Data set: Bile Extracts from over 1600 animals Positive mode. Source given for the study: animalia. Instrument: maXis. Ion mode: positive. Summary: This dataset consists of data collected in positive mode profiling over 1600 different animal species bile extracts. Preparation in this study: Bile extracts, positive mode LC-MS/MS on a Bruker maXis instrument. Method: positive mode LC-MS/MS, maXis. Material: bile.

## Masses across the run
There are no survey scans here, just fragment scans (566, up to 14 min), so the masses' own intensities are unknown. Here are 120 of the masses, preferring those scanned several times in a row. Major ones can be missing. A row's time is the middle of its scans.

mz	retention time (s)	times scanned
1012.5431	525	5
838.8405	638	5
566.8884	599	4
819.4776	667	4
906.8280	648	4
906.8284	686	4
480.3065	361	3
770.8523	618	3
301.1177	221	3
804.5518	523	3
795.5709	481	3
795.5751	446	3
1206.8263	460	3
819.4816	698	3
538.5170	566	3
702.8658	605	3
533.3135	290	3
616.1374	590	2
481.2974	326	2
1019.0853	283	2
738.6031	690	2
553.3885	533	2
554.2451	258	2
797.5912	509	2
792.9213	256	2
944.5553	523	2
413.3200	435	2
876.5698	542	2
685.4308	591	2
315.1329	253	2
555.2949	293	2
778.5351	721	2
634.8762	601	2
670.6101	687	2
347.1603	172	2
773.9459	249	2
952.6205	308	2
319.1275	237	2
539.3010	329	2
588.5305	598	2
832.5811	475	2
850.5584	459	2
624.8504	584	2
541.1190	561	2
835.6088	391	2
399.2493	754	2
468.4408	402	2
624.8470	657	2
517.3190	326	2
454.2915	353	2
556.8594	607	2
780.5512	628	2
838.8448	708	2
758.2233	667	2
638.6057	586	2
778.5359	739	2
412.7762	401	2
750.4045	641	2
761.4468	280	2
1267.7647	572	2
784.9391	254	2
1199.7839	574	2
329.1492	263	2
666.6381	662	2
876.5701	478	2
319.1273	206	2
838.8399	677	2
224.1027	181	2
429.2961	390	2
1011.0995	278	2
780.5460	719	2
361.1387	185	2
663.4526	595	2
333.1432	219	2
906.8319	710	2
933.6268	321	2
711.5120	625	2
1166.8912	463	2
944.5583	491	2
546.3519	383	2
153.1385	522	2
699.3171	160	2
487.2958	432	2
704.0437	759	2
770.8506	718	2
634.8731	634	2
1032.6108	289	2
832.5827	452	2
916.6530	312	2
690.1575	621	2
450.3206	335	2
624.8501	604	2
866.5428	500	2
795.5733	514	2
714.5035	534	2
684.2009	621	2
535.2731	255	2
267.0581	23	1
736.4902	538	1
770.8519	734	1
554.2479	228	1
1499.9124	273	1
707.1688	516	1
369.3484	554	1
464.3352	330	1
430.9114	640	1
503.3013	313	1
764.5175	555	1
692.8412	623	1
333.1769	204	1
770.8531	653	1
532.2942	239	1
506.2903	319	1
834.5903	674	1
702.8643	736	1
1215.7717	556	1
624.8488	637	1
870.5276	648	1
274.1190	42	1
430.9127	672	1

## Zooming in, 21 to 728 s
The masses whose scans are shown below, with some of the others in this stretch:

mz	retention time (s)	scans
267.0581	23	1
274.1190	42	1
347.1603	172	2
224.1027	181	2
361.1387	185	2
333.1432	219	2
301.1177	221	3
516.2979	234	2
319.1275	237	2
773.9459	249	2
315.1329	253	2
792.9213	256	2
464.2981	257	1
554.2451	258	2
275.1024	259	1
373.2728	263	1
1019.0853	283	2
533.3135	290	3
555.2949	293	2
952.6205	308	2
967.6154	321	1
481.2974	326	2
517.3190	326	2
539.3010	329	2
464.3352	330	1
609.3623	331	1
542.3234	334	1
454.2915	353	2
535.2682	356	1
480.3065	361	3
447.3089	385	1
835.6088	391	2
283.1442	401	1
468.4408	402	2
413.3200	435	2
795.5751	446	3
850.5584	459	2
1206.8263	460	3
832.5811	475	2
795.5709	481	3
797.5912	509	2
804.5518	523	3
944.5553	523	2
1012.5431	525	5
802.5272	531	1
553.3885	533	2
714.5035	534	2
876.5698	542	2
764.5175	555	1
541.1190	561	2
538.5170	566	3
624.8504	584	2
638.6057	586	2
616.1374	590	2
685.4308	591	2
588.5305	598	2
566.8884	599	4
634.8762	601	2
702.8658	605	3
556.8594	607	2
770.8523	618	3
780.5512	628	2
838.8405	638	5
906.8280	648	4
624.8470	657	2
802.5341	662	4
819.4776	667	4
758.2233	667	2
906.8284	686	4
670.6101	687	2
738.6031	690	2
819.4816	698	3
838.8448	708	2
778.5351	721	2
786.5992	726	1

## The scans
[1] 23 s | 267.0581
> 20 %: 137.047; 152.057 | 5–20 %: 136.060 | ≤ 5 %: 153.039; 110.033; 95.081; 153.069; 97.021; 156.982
Tentative formulas, best first: C11H11N2O6+ 0.10.

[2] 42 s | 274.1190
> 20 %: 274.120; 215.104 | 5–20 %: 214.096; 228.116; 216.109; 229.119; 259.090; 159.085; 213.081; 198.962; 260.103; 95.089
Best ion formula, uncertain: C14H16N3O3+.
Annotated peaks:
- 274.120 precursor
- 260.103 C13H14N3O3+
- 214.096 C12H12N3O+

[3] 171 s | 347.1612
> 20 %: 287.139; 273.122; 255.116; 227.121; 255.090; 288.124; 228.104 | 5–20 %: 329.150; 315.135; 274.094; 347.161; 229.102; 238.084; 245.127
C18H23N2O5+; most likely C18H22N2O5 as [M+H]+. No structure assigned. A better scan would help confirm this.
Annotated peaks:
- 347.161 precursor
- 329.150 C18H21N2O4+
- 315.135 C17H19N2O4+
- 288.124 C16H18NO4+
- 287.139 C16H19N2O3+
- 273.122 C15H17N2O3+
- 245.127 C14H17N2O2+

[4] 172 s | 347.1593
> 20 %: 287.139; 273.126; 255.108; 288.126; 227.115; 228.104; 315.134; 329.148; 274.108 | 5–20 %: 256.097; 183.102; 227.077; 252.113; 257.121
C18H23N2O5+; most likely C18H22N2O5 as [M+H]+. No structure assigned.
Annotated peaks:
- 329.148 C18H21N2O4+
- 315.134 C17H19N2O4+
- 287.139 C16H19N2O3+
- 274.108 C15H16NO4+
- 256.097 C15H14NO3+
- 183.102 C10H15O3+

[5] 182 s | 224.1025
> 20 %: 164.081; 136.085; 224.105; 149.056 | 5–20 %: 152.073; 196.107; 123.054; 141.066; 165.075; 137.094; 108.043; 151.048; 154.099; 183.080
Best ion formula, uncertain: C10H14N3O3+.
Annotated peaks:
- 196.107 C9H14N3O2+
- 164.081 C8H10N3O+
- 141.066 C6H9N2O2+
- 136.085 C7H10N3+
- 123.054 C6H7N2O+
- 108.043 C6H6NO+

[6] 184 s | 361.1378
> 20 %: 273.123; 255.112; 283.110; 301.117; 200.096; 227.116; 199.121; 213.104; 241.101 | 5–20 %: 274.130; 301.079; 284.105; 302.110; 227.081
C18H21N2O6+; most likely C18H20N2O6 as [M+H]+. No structure assigned.
Annotated peaks:
- 301.117 C16H17N2O4+
- 301.079 C15H13N2O5+
- 273.123 C15H17N2O3+
- 255.112 C15H15N2O2+
- 227.116 C14H15N2O+
- 227.081 C13H11N2O2+
- 199.121 C13H15N2+

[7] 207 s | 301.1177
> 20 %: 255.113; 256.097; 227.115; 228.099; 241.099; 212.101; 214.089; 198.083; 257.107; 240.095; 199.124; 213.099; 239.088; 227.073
C16H17N2O4+; most likely C16H16N2O4 as [M+H]+. No structure assigned.

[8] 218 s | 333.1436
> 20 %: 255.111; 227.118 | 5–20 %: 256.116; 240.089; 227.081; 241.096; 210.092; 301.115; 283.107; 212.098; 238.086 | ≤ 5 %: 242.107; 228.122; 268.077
C17H21N2O5+; most likely C17H20N2O5 as [M+H]+. No structure assigned.
Annotated peaks:
- 301.115 C16H17N2O4+
- 283.107 C16H15N2O3+
- 255.111 C15H15N2O2+
- 241.096 C14H13N2O2+
- 238.086 C15H12NO2+
- 227.118 C14H15N2O+
- 227.081 C13H11N2O2+
- 210.092 C14H12NO+

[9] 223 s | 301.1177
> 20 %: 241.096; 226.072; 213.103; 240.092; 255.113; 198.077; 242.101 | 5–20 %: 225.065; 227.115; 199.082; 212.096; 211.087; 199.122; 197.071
C16H17N2O4+; most likely C16H16N2O4 as [M+H]+. No structure assigned.
Annotated peaks:
- 255.113 C15H15N2O2+
- 241.096 C14H13N2O2+
- 225.065 C13H9N2O2+
- 213.103 C13H13N2O+
- 211.087 C13H11N2O+
- 199.122 C13H15N2+
- 198.077 C9H12NO4+
- 197.071 C12H9N2O+

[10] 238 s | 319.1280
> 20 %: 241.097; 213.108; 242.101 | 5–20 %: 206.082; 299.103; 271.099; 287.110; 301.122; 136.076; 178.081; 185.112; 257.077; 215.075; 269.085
C16H19N2O5+; most likely C16H18N2O5 as [M+H]+. No structure assigned.
Annotated peaks:
- 241.097 C14H13N2O2+
- 206.082 C11H12NO3+
- 136.076 C8H10NO+

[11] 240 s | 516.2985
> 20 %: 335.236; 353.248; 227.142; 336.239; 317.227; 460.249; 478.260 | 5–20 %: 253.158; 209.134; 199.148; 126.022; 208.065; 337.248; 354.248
[M+H]+ of C26H45NO7S; probably Taurocholic acid, CC(CCC(=O)NCCS(=O)(=O)O)C1CCC2C3C(O)CC4CC(O)CCC4(C)C3CC(O)C12C or a near isomer. Class: Steroids and steroid derivatives.
Possible structures for C26H45NO7S [M+H]+ (probability):
- Taurocholic acid, CC(CCC(=O)NCCS(=O)(=O)O)C1CCC2C3C(O)CC4CC(O)CCC4(C)C3CC(O)C12C: 6%
- CC(CCC(=O)NCCS(=O)(=O)O)C1CCC2C3(O)CCC4CC(O)CCC4(C)C3CC(O)C12C: 6%
- CC(CCC(=O)O)C1CCC2C3C(O)CC4CC(O)CC(S(=O)(=O)CCN)C4(C)C3CC(O)C12C: 6%
- none of these: 82%
Annotated peaks:
- 335.236 C24H31O+
- 253.158 C18H21O+
- 227.142 C16H19O+
- 209.134 C13H21S+
- 208.065 C7H14NO4S+
- 199.148 C15H19+
- 126.022 C2H8NO3S+

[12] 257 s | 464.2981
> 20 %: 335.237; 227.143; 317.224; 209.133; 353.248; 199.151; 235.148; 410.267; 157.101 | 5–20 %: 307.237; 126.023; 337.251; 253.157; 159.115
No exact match. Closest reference: glycocholic acid, CC(CCC(=O)NCC(=O)O)C1CCC2C3C(O)CC4CC(O)CCC4(C)C3CC(O)C12C ([M+H]+ 466.3163), shifted by -2.0157 (-H2). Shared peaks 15, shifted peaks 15. So [M+H]+ of C26H41NO6. The link is tentative.
Annotated peaks:
- 410.267 C26H36NO3+
- 353.248 C24H33O2+
- 337.251 C24H33O+
- 335.237 C24H31O+
- 317.224 C24H29+
- 253.157 C18H21O+
- 235.148 C18H19+
- 227.143 C16H19O+
- 209.133 C16H17+
- 159.115 C12H15+
- 157.101 C12H13+

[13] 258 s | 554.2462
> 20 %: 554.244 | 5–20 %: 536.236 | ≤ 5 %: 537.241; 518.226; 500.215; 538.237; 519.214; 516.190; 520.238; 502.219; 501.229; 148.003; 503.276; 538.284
Precursor loses H2O to 536.236, 2 H2O to 518.226, 3 H2O to 500.215.

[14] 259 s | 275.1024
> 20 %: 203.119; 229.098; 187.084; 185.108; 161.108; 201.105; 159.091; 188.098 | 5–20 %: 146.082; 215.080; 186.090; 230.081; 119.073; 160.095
Best ion formula, uncertain: C14H15N2O4+.
Annotated peaks:
- 230.081 C13H12NO3+
- 229.098 C13H13N2O2+
- 215.080 C12H11N2O2+
- 203.119 C12H15N2O+
- 186.090 C12H12NO+
- 185.108 C12H13N2+
- 161.108 C10H13N2+
- 159.091 C10H11N2+

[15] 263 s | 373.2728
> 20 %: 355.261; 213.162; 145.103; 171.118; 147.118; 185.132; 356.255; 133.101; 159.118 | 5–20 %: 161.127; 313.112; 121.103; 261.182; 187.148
Ion formula C24H37O3+; adduct and structure open. Class: Steroids and steroid derivatives.
Annotated peaks:
- 355.261 C24H35O2+
- 213.162 C16H21+
- 187.148 C14H19+
- 185.132 C14H17+
- 171.118 C13H15+
- 133.101 C10H13+

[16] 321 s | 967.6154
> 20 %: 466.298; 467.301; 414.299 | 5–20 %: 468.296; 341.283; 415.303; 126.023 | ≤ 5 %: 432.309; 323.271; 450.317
Ion formula C52H91N2O10S2+; adduct and structure open. Class: Steroids and steroid derivatives.
Annotated peaks:
- 432.309 C26H42NO4+
- 414.299 C26H40NO3+
- 341.283 C24H37O+

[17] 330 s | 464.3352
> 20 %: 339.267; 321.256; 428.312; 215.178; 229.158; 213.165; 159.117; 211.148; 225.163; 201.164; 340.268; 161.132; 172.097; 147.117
Ala-DCA, C27H45NO5, [M+H]+, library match (level 2). SMILES CC(NC(=O)CCC(C)C1CCC2C3CCC4CC(O)CCC4(C)C3CC(O)C12C)C(=O)O Ambiguous: CC(CCC(=O)NCCC(=O)O)C1CCC2C3CCC4CC(O)CCC4(C)C3CC(O)C12C fits too.
Annotated peaks:
- 428.312 C27H42NO3+
- 339.267 C24H35O+
- 321.256 C24H33+
- 229.158 C16H21O+
- 225.163 C17H21+
- 215.178 C16H23+
- 213.165 C16H21+
- 211.148 C16H19+
- 201.164 C15H21+
- 172.097 C8H14NO3+
- 161.132 C12H17+
- 159.117 C12H15+
- 147.117 C11H15+

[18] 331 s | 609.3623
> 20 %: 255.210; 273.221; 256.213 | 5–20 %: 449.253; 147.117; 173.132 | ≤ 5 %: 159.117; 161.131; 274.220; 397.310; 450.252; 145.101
C33H53O10+; most likely C33H52O10 as [M+H]+. No structure assigned. Class: Steroids and steroid derivatives.
Annotated peaks:
- 449.253 C25H37O7+
- 397.310 C27H41O2+
- 273.221 C19H29O+
- 255.210 C19H27+
- 173.132 C13H17+
- 161.131 C12H17+
- 159.117 C12H15+
- 147.117 C11H15+

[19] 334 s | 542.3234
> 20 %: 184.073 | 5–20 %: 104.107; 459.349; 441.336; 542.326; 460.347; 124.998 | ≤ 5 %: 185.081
[M+H]+ of LPC 20:5, C28H48NO7P (rule-based lipid annotation).
Annotated peaks:
- 542.326 precursor
- 184.073 C5H15NO4P+
- 104.107 C5H14NO+

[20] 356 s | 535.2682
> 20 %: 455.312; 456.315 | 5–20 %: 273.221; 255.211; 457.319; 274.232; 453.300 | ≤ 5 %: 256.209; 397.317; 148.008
Best ion formula, uncertain: C27H44NaO7S+.
Annotated peaks:
- 455.312 C27H44NaO4+
- 273.221 C19H29O+
- 255.211 C19H27+

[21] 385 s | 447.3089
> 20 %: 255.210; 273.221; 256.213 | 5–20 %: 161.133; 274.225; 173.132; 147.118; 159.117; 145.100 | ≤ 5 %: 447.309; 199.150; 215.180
C27H43O5+; most likely C27H42O5 as [M+H]+. No structure assigned. Class: Steroids and steroid derivatives.
Annotated peaks:
- 447.309 precursor
- 273.221 C19H29O+
- 255.210 C19H27+
- 173.132 C13H17+
- 161.133 C12H17+
- 159.117 C12H15+
- 147.118 C11H15+
- 145.100 C11H13+

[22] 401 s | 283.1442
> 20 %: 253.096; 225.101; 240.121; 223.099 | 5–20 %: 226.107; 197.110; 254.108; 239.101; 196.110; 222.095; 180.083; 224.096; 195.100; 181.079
C17H19N2O2+; most likely C17H18N2O2 as [M+H]+. No structure assigned.
Annotated peaks:
- 253.096 C15H13N2O2+
- 225.101 C14H13N2O+
- 196.110 C14H14N+

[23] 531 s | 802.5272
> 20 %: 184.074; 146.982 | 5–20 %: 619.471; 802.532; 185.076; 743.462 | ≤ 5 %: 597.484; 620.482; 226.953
Best ion formula, uncertain: C44H78NNaO8P+. A better scan would help confirm this.
Annotated peaks:
- 802.532 precursor
- 743.462 C41H69NaO8P+
- 146.982 C2H5NaO4P+

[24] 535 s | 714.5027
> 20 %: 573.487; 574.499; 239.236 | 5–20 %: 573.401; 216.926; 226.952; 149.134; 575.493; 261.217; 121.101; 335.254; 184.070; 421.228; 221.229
Ion formula C39H73NO8P+; adduct and structure open. Class: Glycerophospholipids.
Annotated peaks:
- 573.487 C37H65O4+
- 239.236 C16H31O+
- 121.101 C9H13+

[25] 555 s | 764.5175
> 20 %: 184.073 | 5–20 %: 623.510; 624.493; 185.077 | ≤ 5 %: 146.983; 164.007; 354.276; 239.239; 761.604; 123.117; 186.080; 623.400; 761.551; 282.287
C43H75NO8P+; most likely C43H74NO8P as [M+H]+. No structure assigned. Class: Glycerophospholipids.
Annotated peaks:
- 184.073 C5H15NO4P+
- 146.983 C4H4O4P+

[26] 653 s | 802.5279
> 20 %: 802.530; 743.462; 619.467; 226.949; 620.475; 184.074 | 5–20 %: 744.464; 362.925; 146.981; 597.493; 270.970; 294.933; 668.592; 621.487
C44H78NNaO8P+; most likely C44H78NO8P as [M+Na]+. No structure assigned. Class: Glycerophospholipids. A better scan would help confirm this.
Annotated peaks:
- 802.530 precursor
- 743.462 C41H69NaO8P+
- 146.981 C2H5NaO4P+

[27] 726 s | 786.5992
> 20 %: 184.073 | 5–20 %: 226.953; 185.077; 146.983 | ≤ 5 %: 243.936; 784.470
Ion formula C44H85NO8P+; adduct and structure open. Class: Glycerophospholipids.
Annotated peaks:
- 184.073 C5H15NO4P+
- 146.983 C4H4O4P+

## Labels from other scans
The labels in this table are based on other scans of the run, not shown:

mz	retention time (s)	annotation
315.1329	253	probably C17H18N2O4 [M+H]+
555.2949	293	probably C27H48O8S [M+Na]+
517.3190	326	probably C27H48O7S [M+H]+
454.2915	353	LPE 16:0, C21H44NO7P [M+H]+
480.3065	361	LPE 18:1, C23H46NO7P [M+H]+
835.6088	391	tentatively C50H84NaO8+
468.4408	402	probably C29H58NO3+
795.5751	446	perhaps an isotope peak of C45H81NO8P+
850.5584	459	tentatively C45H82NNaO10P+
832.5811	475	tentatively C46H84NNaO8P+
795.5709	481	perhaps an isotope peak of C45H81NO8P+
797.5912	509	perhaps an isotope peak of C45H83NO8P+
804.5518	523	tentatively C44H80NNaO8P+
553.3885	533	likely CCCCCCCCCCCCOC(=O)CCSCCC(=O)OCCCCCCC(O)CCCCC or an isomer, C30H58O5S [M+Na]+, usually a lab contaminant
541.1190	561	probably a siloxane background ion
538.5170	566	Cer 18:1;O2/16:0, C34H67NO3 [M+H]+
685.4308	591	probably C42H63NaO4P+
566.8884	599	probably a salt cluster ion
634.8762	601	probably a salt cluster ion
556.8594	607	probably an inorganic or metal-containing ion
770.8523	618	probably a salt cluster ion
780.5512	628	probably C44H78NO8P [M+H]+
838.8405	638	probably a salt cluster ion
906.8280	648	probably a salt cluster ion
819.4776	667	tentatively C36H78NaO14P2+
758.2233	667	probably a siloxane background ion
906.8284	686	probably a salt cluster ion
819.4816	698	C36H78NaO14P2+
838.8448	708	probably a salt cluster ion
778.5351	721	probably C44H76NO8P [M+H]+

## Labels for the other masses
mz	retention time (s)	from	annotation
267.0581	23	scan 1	unknown
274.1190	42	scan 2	tentatively C14H16N3O3+
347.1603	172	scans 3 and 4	probably C18H22N2O5 [M+H]+
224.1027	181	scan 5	tentatively C10H14N3O3+
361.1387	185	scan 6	probably C18H20N2O6 [M+H]+
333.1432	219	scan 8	probably C17H20N2O5 [M+H]+
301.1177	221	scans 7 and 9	probably C16H16N2O4 [M+H]+
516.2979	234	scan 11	likely Taurocholic acid or an isomer, C26H45NO7S [M+H]+
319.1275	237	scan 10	probably C16H18N2O5 [M+H]+
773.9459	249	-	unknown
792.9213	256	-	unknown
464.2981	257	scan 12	probably C26H41NO6 [M+H]+
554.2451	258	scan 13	unknown
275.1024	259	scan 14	tentatively C14H15N2O4+
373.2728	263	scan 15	C24H37O3+
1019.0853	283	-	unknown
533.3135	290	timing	probably [M+H]+ of the molecule that gives 555.2949 (C27H48O8S)
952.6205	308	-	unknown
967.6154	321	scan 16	C52H91N2O10S2+
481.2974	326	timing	probably [M+H-2H2O]+ of the molecule that gives 517.3190 (C27H48O7S)
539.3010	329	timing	probably [M+Na]+ of the molecule that gives 517.3190 (C27H48O7S)
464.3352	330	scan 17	putatively Ala-DCA or an isomer, C27H45NO5 [M+H]+
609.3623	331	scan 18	probably C33H52O10 [M+H]+
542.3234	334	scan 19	LPC 20:5, C28H48NO7P [M+H]+
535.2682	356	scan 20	tentatively C27H44NaO7S+
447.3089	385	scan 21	probably C27H42O5 [M+H]+
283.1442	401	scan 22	probably C17H18N2O2 [M+H]+
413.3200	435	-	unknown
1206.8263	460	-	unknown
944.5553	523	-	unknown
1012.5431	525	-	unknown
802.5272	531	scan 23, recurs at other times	tentatively C44H78NNaO8P+ (perhaps background, or a peak's tail)
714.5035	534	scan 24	C39H73NO8P+
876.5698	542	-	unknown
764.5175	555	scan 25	probably C43H74NO8P [M+H]+
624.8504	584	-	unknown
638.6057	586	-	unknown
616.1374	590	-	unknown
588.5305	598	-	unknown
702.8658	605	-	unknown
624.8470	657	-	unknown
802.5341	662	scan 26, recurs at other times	probably C44H78NO8P [M+Na]+ (perhaps background, or a peak's tail)
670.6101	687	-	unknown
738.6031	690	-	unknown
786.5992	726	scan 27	C44H85NO8P+

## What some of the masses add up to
- At 293 s, 2 masses probably come from one molecule, C27H48O8S: 555.2949 [M+Na]+ and 533.3135 [M+H]+.
- At 326 s, 3 masses probably come from one molecule, C27H48O7S: 517.3190 [M+H]+, 539.3010 [M+Na]+ and 481.2974 [M+H-2H2O]+.